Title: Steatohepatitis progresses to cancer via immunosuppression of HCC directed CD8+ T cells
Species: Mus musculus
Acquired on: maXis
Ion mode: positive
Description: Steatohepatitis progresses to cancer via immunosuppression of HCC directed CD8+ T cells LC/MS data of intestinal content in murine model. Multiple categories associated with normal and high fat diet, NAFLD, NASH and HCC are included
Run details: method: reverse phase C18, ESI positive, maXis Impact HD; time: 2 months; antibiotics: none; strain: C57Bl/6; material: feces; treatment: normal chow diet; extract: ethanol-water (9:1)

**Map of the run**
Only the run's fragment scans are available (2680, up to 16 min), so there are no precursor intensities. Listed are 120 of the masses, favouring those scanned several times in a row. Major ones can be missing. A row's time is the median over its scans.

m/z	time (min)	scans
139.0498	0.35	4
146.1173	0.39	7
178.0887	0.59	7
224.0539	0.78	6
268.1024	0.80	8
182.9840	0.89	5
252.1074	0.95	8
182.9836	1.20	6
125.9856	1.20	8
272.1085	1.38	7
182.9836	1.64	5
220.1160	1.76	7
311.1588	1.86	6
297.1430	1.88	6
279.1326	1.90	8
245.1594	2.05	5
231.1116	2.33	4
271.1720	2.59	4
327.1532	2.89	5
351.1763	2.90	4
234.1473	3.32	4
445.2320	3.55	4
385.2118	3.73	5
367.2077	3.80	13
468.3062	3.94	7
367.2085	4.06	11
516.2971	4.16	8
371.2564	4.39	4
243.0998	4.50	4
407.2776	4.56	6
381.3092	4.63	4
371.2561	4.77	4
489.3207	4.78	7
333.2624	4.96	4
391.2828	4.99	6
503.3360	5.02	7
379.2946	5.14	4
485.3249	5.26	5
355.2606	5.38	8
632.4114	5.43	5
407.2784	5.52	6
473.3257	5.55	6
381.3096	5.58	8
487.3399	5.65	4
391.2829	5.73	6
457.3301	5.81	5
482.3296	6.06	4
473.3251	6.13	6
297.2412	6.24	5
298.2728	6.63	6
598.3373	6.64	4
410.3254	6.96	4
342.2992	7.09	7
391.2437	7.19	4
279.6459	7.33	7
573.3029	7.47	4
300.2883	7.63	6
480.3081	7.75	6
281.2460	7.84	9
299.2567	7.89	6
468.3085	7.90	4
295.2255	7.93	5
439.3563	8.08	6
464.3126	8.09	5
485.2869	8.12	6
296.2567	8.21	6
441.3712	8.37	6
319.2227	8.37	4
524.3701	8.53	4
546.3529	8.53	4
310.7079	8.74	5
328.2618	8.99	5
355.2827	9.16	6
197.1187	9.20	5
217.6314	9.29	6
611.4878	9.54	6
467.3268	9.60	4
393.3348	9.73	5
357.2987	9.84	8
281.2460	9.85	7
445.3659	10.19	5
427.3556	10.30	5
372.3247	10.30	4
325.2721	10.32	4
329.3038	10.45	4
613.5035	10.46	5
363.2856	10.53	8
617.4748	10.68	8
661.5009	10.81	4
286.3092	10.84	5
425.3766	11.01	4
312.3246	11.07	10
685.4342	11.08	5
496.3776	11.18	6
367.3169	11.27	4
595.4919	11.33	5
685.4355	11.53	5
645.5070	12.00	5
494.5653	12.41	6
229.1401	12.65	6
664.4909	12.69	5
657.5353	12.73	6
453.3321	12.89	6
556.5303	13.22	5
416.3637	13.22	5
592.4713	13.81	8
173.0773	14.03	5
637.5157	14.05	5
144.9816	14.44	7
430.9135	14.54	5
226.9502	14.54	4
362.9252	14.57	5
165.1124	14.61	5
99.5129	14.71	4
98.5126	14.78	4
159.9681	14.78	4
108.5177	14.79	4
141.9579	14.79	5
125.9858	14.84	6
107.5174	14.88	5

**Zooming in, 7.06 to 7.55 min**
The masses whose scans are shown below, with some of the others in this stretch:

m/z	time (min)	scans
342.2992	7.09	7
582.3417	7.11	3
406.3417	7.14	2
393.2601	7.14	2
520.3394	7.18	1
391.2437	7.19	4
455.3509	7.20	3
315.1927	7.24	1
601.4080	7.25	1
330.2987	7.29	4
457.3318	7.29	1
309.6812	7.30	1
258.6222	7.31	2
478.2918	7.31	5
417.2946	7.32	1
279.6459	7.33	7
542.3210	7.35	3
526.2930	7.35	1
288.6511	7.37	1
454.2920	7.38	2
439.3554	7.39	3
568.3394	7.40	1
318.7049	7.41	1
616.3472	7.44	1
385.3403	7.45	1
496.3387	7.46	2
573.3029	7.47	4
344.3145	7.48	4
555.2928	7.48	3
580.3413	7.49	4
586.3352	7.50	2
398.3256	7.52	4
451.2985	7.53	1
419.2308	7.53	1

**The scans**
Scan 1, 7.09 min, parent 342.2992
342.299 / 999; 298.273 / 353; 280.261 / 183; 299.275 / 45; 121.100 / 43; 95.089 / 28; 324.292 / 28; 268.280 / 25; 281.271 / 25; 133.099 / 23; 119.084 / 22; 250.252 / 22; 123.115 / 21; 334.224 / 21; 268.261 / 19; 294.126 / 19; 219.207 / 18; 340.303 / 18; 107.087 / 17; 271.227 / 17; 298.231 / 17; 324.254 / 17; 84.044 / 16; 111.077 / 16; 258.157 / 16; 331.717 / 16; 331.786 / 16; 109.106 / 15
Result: C20H40NO3+; most likely C20H39NO3 as [M+H]+. No structure assigned. (p = 0.73).
Ranked candidates for C20H39NO3 [M+H]+: CCCCCCC=CCCCC(CCC(C(=O)O)C(C)O)CNC: 21%; 4-(2-aminoethyl)-2-(1-hydroxyethyl)hexadec-9-enoic acid, CCCCCCC=CCCCCC(CCN)CC(C(=O)O)C(C)O: 11%; none of these: 68%
Peak formulas, by exact mass: 342.299 = precursor; 298.273 = C18H36NO2+; 280.261 = C18H34NO+; 271.227 = C16H31O3+; 268.261 = C17H34NO+; 250.252 = C17H32N+; 133.099 = C10H13+; 123.115 = C9H15+; 121.100 = C9H13+; 119.084 = C9H11+; 107.087 = C8H11+; 84.044 = C4H6NO+

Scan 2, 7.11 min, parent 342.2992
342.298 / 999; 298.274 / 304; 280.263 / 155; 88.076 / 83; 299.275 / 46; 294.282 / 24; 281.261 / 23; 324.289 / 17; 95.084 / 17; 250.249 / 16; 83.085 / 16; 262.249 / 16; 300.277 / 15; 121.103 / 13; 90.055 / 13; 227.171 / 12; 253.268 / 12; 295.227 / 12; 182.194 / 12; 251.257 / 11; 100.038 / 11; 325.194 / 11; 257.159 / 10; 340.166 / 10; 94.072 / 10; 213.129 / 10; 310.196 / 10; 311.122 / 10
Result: C20H40NO3+; most likely C20H39NO3 as [M+H]+. No structure assigned. (p = 0.82).
Ranked candidates for C20H39NO3 [M+H]+: 4-(2-aminoethyl)-2-(1-hydroxyethyl)hexadec-9-enoic acid, CCCCCCC=CCCCCC(CCN)CC(C(=O)O)C(C)O: 7%; CCCCCCC=CCCCC(CCC(C(=O)O)C(C)O)CNC: 5%; none of these: 88%
Peak formulas, by exact mass: 342.298 = precursor; 324.289 = C20H38NO2+; 298.274 = C18H36NO2+; 280.263 = C18H34NO+; 262.249 = C18H32N+; 250.249 = C17H32N+; 95.084 = C7H11+; 90.055 = C3H8NO2+; 88.076 = C4H10NO+; 83.085 = C6H11+

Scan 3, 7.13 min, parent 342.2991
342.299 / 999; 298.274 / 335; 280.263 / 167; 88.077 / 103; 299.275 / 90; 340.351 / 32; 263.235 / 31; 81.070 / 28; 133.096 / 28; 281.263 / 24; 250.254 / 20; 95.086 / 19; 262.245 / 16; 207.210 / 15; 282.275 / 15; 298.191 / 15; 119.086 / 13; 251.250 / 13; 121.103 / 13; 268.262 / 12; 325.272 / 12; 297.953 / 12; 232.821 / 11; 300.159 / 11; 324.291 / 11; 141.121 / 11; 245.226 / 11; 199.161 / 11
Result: C20H40NO3+; most likely C20H39NO3 as [M+H]+. No structure assigned. (p = 0.82).
Ranked candidates for C20H39NO3 [M+H]+: 4-(2-aminoethyl)-2-(1-hydroxyethyl)hexadec-9-enoic acid, CCCCCCC=CCCCCC(CCN)CC(C(=O)O)C(C)O: 7%; CCCCCCC=CCCCC(CCC(C(=O)O)C(C)O)CNC: 5%; none of these: 88%
Peak formulas, by exact mass: 342.299 = precursor; 298.274 = C18H36NO2+; 282.275 = C18H36NO+; 280.263 = C18H34NO+; 263.235 = C18H31O+; 250.254 = C17H32N+; 207.210 = C15H27+; 95.086 = C7H11+; 88.077 = C4H10NO+; 81.070 = C6H9+

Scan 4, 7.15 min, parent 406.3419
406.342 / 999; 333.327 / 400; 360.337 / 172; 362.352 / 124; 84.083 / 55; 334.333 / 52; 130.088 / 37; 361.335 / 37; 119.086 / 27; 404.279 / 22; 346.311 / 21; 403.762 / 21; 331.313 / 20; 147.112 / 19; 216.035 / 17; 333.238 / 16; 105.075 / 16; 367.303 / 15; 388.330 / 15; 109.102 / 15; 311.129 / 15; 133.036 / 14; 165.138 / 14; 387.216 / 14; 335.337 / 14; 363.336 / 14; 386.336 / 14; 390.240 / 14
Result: C24H44N3O2+; most likely C24H43N3O2 as [M+H]+. No structure assigned. (p = 0.92). Class: Carboxylic acids and derivatives.
Peak formulas, by exact mass: 406.342 = precursor; 362.352 = C23H44N3+; 360.337 = C23H42N3+; 346.311 = C23H40NO+; 333.327 = C22H41N2+; 147.112 = C6H15N2O2+; 119.086 = C9H11+

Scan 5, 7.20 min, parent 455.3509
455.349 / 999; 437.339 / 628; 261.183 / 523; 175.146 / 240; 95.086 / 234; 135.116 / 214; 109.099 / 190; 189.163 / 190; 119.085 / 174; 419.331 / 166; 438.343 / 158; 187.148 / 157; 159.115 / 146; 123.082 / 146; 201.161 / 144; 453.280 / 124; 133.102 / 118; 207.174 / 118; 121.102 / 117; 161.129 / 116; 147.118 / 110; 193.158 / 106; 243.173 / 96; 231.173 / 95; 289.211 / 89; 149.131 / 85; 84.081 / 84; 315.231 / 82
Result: Precursor ion composition C30H47O3+; no structure assigned.
Peak formulas, by exact mass: 455.349 = precursor; 437.339 = C30H45O2+; 419.331 = C30H43O+; 315.231 = C21H31O2+; 261.183 = C17H25O2+; 243.173 = C17H23O+; 231.173 = C16H23O+; 207.174 = C14H23O+; 201.161 = C15H21+; 193.158 = C13H21O+; 189.163 = C14H21+; 187.148 = C14H19+; 175.146 = C13H19+; 159.115 = C12H15+; 149.131 = C11H17+; 147.118 = C11H15+; 135.116 = C10H15+; 133.102 = C10H13+; 123.082 = C8H11O+; 121.102 = C9H13+; 119.085 = C9H11+; 109.099 = C8H13+; 95.086 = C7H11+

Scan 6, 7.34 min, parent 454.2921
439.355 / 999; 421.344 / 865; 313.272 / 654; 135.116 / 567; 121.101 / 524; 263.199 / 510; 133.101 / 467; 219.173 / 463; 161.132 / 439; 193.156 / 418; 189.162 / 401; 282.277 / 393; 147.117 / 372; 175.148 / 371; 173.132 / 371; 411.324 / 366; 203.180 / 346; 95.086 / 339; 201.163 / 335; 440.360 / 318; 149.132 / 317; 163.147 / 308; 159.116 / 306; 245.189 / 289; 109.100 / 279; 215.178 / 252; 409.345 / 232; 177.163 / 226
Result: [M+H]+ of LPE 16:0, C21H44NO7P (rule-based lipid annotation).
Peak formulas, by exact mass: 313.272 = C19H37O3+; 282.277 = C18H36NO+; 245.189 = C17H25O+; 219.173 = C15H23O+; 215.178 = C16H23+; 203.180 = C15H23+; 201.163 = C15H21+; 193.156 = C13H21O+; 189.162 = C14H21+; 177.163 = C13H21+; 175.148 = C13H19+; 173.132 = C13H17+; 163.147 = C12H19+; 161.132 = C12H17+; 159.116 = C12H15+; 149.132 = C11H17+; 147.117 = C11H15+; 135.116 = C10H15+; 133.101 = C10H13+; 121.101 = C9H13+; 109.100 = C8H13+; 95.086 = C7H11+

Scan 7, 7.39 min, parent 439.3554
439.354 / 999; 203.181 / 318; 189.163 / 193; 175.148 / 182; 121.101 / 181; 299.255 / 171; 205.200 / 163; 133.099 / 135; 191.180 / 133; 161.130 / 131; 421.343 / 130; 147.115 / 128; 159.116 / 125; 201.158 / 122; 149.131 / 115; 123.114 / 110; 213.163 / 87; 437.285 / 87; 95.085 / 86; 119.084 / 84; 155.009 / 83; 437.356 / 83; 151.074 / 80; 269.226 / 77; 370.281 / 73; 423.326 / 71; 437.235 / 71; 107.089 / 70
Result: The ion is C30H47O2+. (p = 0.99). Class: Prenol lipids.
Peak formulas, by exact mass: 439.354 = precursor; 423.326 = C29H43O2+; 421.343 = C30H45O+; 269.226 = C20H29+; 213.163 = C16H21+; 203.181 = C15H23+; 191.180 = C14H23+; 189.163 = C14H21+; 175.148 = C13H19+; 159.116 = C12H15+; 151.074 = C9H11O2+; 149.131 = C11H17+; 147.115 = C11H15+; 133.099 = C10H13+; 121.101 = C9H13+; 119.084 = C9H11+; 95.085 = C7H11+

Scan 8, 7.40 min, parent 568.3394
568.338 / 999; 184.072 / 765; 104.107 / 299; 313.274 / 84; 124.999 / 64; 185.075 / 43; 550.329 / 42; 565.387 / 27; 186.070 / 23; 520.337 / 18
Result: Fragments are those of a lysophosphatidylcholine. Mass fits LPC 22:6, C30H50NO7P, as [M+H]+.
Peak formulas, by exact mass: 568.338 = precursor; 550.329 = C30H49NO6P+; 313.274 = C19H37O3+; 184.072 = C5H15NO4P+; 124.999 = C2H6O4P+; 104.107 = C5H14NO+

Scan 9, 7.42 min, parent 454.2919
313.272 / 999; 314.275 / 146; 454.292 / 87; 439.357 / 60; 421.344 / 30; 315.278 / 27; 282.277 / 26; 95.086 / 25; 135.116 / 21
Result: Lipid: LPE 16:0 (C21H44NO7P, [M+H]+).
Peak formulas, by exact mass: 454.292 = precursor; 313.272 = C19H37O3+

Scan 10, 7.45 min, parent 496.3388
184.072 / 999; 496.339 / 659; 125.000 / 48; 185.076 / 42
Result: The ion is C24H51NO7P+. (p = 0.99). Class: Glycerophospholipids.
Peak formulas, by exact mass: 496.339 = precursor; 184.072 = C5H15NO4P+; 125.000 = C2H6O4P+

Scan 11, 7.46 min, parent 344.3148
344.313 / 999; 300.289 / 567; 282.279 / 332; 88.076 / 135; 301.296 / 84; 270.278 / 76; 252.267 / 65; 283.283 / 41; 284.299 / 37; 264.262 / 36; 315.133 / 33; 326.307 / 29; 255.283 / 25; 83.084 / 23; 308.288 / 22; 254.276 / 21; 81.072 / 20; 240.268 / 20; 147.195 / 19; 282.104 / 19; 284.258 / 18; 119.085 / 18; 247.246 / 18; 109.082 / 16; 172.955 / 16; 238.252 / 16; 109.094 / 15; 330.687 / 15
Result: C20H42NO3+; most likely C20H41NO3 as [M+H]+. No structure assigned. (p = 0.71).
Ranked candidates for C20H41NO3 [M+H]+: 4-(hydroxymethyl)-2-methyl-6-tetradecyl-1,3-oxazinan-5-ol, CCCCCCCCCCCCCCC1OC(C)NC(CO)C1O: 10%; none of these: 90%
Peak formulas, by exact mass: 344.313 = precursor; 326.307 = C20H40NO2+; 300.289 = C18H38NO2+; 282.279 = C18H36NO+; 270.278 = C17H36NO+; 252.267 = C17H34N+; 88.076 = C4H10NO+; 83.084 = C6H11+

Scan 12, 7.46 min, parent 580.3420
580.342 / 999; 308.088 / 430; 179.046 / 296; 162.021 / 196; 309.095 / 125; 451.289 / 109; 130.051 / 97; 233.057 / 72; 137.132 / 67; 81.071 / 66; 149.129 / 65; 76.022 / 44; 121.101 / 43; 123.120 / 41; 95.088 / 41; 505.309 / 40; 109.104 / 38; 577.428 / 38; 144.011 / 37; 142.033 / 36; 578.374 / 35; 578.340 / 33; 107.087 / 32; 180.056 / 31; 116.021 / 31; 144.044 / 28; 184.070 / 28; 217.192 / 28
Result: Best ion formula, uncertain: C30H50N3O6S+. (p = 0.59).
Ranked candidates for C30H49N3O6S [M+H]+: CC(C)=CCCC(C)=CCCC(C)=CCCC(C)=CCNC(CCC(=O)NC(CS)C(=O)NCC(=O)O)C(=O)O: 20%; CC(C)=CCCC(C)=CCCC(C)=CCCC(C)=CCSCC(NC(=O)CCC(N)C(=O)O)C(=O)NCC(=O)O: 20%; none of these: 60%
Peak formulas, by exact mass: 580.342 = precursor; 505.309 = C28H45N2O4S+; 309.095 = C19H17O2S+; 184.070 = C7H10N3O3+; 180.056 = C11H6N3+; 162.021 = C5H8NO3S+; 149.129 = C6H17N2O2+; 144.044 = C9H6NO+; 144.011 = C5H6NO2S+; 137.132 = C10H17+; 130.051 = C5H8NO3+; 121.101 = C9H13+; 107.087 = C8H11+; 81.071 = C6H9+; 76.022 = C2H6NS+

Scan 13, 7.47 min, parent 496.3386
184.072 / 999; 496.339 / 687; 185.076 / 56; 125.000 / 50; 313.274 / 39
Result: The ion is C24H51NO7P+. (p = 0.99). Class: Glycerophospholipids.
Peak formulas, by exact mass: 496.339 = precursor; 184.072 = C5H15NO4P+; 125.000 = C2H6O4P+

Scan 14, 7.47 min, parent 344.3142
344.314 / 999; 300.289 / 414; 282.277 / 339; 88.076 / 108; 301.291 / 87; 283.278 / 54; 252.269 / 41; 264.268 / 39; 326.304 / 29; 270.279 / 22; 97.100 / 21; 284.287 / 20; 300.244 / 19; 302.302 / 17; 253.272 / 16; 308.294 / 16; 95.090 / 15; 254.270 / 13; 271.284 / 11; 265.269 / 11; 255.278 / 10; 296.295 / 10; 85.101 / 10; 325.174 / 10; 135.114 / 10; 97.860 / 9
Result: C20H42NO3+; most likely C20H41NO3 as [M+H]+. No structure assigned. (p = 0.72).
Ranked candidates for C20H41NO3 [M+H]+: 4-(hydroxymethyl)-2-methyl-6-tetradecyl-1,3-oxazinan-5-ol, CCCCCCCCCCCCCCC1OC(C)NC(CO)C1O: 10%; none of these: 90%
Peak formulas, by exact mass: 344.314 = precursor; 326.304 = C20H40NO2+; 302.302 = C18H40NO2+; 300.289 = C18H38NO2+; 282.277 = C18H36NO+; 270.279 = C17H36NO+; 264.268 = C18H34N+; 252.269 = C17H34N+; 97.100 = C7H13+; 88.076 = C4H10NO+

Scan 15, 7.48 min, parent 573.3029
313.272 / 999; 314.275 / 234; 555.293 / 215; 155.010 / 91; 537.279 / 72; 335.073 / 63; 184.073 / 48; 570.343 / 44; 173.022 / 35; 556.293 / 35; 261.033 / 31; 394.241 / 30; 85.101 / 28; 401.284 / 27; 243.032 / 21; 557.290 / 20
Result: Likely the lipid LPI 16:0 (C25H49O12P, [M+H]+). (p = 0.85).
Peak formulas, by exact mass: 555.293 = C25H48O11P+; 537.279 = C25H46O10P+; 335.073 = C9H20O11P+; 313.272 = C19H37O3+; 155.010 = C3H8O5P+

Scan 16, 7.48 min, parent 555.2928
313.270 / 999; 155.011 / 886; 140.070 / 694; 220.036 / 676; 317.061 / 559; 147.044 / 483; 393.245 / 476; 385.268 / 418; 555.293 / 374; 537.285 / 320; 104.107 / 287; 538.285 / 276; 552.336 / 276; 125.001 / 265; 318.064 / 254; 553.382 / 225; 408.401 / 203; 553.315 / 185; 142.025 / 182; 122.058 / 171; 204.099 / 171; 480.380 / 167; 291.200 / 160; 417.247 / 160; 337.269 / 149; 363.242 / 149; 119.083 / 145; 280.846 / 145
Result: Best ion formula, uncertain: C25H48O11P+. This ion alone may not settle the call. (p = 0.57).
Peak formulas, by exact mass: 555.293 = precursor; 537.285 = C25H46O10P+; 417.247 = C21H37O8+; 393.245 = C19H37O8+; 385.268 = C18H42O6P+; 337.269 = C21H37O3+; 317.061 = C9H18O10P+; 313.270 = C19H37O3+; 147.044 = C9H7O2+

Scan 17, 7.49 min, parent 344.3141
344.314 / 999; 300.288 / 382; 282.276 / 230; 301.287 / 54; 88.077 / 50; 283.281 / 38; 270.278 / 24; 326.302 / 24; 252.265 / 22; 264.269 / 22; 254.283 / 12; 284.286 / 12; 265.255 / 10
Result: C20H42NO3+; most likely C20H41NO3 as [M+H]+. No structure assigned. (p = 0.74).
Ranked candidates for C20H41NO3 [M+H]+: 4-(hydroxymethyl)-2-methyl-6-tetradecyl-1,3-oxazinan-5-ol, CCCCCCCCCCCCCCC1OC(C)NC(CO)C1O: 10%; none of these: 90%
Peak formulas, by exact mass: 344.314 = precursor; 326.302 = C20H40NO2+; 300.288 = C18H38NO2+; 282.276 = C18H36NO+; 270.278 = C17H36NO+; 264.269 = C18H34N+; 252.265 = C17H34N+; 88.077 = C4H10NO+

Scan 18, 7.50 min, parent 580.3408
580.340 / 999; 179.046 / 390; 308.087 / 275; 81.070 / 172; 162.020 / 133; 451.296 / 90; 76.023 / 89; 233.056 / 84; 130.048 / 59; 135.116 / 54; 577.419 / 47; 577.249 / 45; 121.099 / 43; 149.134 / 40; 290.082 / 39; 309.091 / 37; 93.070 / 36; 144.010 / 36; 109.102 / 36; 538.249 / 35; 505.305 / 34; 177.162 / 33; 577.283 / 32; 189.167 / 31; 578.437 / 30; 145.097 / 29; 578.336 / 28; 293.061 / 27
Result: Tentatively CC(C)=CCCC(C)=CCCC(C)=CCCC(C)=CCSCC(NC(=O)CCC(N)C(=O)O)C(=O)NCC(=O)O or a related isomer (C30H49N3O6S, [M+H]+). (p = 0.60). Class: Carboxylic acids and derivatives.
Peak formulas, by exact mass: 580.340 = precursor; 505.305 = C28H45N2O4S+; 451.296 = C25H43N2O3S+; 189.167 = C11H25S+; 177.162 = C13H21+; 162.020 = C5H8NO3S+; 145.097 = C6H13N2O2+; 144.010 = C5H6NO2S+; 135.116 = C10H15+; 130.048 = C5H8NO3+; 121.099 = C9H13+; 109.102 = C8H13+; 93.070 = C7H9+; 81.070 = C6H9+; 76.023 = C2H6NS+

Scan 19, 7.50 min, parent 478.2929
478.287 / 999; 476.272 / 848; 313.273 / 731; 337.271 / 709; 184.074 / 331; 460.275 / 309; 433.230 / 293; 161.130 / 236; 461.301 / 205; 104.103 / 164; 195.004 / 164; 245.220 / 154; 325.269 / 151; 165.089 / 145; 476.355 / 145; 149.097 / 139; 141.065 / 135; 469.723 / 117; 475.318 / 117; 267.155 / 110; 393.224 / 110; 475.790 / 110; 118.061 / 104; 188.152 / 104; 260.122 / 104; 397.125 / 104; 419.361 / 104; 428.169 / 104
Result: Best ion formula, uncertain: C23H45NO7P+. (p = 0.58).
Peak formulas, by exact mass: 478.287 = precursor; 460.275 = C23H43NO6P+; 433.230 = C21H38O7P+; 337.271 = C21H37O3+; 325.269 = C20H37O3+; 313.273 = C19H37O3+; 260.122 = C8H23NO6P+; 195.004 = C5H8O6P+; 165.089 = C10H13O2+; 149.097 = C10H13O+; 141.065 = C4H14O3P+

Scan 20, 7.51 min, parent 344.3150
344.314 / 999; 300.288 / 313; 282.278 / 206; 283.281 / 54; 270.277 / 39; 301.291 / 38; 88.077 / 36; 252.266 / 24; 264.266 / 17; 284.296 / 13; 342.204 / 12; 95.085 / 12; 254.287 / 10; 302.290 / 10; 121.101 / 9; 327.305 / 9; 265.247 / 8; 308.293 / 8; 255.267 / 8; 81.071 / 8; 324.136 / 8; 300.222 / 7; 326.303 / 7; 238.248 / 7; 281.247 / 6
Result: C20H42NO3+; most likely C20H41NO3 as [M+H]+. No structure assigned. (p = 0.73).
Ranked candidates for C20H41NO3 [M+H]+: 4-(hydroxymethyl)-2-methyl-6-tetradecyl-1,3-oxazinan-5-ol, CCCCCCCCCCCCCCC1OC(C)NC(CO)C1O: 10%; none of these: 90%
Peak formulas, by exact mass: 344.314 = precursor; 300.288 = C18H38NO2+; 284.296 = C18H38NO+; 282.278 = C18H36NO+; 270.277 = C17H36NO+; 264.266 = C18H34N+; 252.266 = C17H34N+; 88.077 = C4H10NO+

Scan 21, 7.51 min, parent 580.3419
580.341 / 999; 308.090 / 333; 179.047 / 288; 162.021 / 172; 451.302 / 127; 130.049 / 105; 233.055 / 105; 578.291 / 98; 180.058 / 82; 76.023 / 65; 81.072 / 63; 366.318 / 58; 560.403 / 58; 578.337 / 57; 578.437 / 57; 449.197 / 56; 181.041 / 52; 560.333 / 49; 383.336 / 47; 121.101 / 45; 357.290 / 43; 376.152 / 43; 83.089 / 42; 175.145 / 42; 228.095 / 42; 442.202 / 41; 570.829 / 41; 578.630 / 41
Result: C30H50N3O6S+; most likely C30H49N3O6S as [M+H]+. No structure assigned. (p = 0.75).
Ranked candidates for C30H49N3O6S [M+H]+: CC(C)=CCCC(C)=CCCC(C)=CCCC(C)=CCSCC(NC(=O)CCC(N)C(=O)O)C(=O)NCC(=O)O: 38%; CC(C)=CCCC(C)=CCCC(C)=CCCC(C)=CCNC(CCC(=O)NC(CS)C(=O)NCC(=O)O)C(=O)O: 22%; none of these: 40%
Peak formulas, by exact mass: 580.341 = precursor; 449.197 = C24H33O6S+; 442.202 = C20H32N3O6S+; 366.318 = C23H44NS+; 233.055 = C11H9N2O4+; 228.095 = C9H14N3O4+; 181.041 = C8H9N2OS+; 180.058 = C8H10N3S+; 175.145 = C13H19+; 162.021 = C5H8NO3S+; 130.049 = C5H8NO3+; 121.101 = C9H13+

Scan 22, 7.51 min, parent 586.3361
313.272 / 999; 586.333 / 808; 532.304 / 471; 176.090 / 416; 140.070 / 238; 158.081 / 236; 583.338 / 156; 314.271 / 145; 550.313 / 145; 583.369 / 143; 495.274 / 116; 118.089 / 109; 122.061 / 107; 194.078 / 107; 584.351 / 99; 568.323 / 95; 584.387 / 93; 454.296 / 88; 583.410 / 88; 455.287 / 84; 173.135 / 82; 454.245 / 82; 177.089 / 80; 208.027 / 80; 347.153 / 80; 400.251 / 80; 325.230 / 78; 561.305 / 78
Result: C26H53NO11P+; most likely C26H52NO11P as [M+H]+. No structure assigned. This scan alone may not settle the call. (p = 0.74).
Peak formulas, by exact mass: 586.333 = precursor; 568.323 = C26H51NO10P+; 550.313 = C26H49NO9P+; 532.304 = C26H47NO8P+; 454.245 = C23H36NO8+; 313.272 = C19H37O3+; 177.089 = C11H13O2+; 176.090 = C7H14NO4+; 158.081 = C7H12NO3+; 140.070 = C7H10NO2+; 122.061 = C7H8NO+

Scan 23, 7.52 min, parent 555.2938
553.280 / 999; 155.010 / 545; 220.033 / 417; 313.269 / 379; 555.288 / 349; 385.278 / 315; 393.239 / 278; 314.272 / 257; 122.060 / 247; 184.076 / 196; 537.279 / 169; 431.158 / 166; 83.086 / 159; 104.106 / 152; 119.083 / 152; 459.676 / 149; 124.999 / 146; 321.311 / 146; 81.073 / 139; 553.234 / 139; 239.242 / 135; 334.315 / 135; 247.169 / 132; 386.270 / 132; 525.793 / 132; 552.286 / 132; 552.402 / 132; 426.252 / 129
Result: Mass differences fit H2O to 537.279, C5H7NO3 to 426.252, C6H10O5 to 393.239. By mass alone: 104.106 C5H14NO+, 83.086 C6H11+.

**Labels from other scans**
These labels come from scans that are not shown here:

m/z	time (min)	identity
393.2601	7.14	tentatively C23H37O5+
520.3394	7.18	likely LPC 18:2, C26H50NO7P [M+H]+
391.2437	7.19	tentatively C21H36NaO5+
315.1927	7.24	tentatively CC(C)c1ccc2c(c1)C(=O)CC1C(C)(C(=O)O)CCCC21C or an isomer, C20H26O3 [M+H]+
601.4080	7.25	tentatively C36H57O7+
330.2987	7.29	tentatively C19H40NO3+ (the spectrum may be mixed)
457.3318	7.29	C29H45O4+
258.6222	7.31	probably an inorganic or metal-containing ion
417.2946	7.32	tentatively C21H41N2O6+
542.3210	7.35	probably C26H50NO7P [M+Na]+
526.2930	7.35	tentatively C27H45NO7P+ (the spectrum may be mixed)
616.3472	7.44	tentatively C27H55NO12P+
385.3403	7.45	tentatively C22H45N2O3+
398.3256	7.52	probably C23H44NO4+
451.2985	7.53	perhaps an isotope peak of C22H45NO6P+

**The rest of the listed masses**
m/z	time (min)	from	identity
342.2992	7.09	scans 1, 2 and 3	probably C20H39NO3 [M+H]+
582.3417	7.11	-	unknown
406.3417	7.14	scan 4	probably C24H43N3O2 [M+H]+
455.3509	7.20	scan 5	C30H47O3+
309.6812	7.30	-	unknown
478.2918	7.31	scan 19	tentatively C23H45NO7P+
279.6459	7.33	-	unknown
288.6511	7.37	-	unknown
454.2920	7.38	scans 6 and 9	LPE 16:0, C21H44NO7P [M+H]+
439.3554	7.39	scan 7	C30H47O2+
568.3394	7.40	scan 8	LPC 22:6, C30H50NO7P [M+H]+
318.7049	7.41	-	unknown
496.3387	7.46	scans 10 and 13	C24H51NO7P+
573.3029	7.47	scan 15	likely LPI 16:0, C25H49O12P [M+H]+
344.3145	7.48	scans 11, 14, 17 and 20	probably C20H41NO3 [M+H]+
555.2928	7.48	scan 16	tentatively C25H48O11P+
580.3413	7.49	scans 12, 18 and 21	tentatively CC(C)=CCCC(C)=CCCC(C)=CCCC(C)=CCSCC(NC(=O)CCC(N)C(=O)O)C(=O)NCC(=O)O or an isomer, C30H49N3O6S [M+H]+
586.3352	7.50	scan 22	probably C26H52NO11P [M+H]+
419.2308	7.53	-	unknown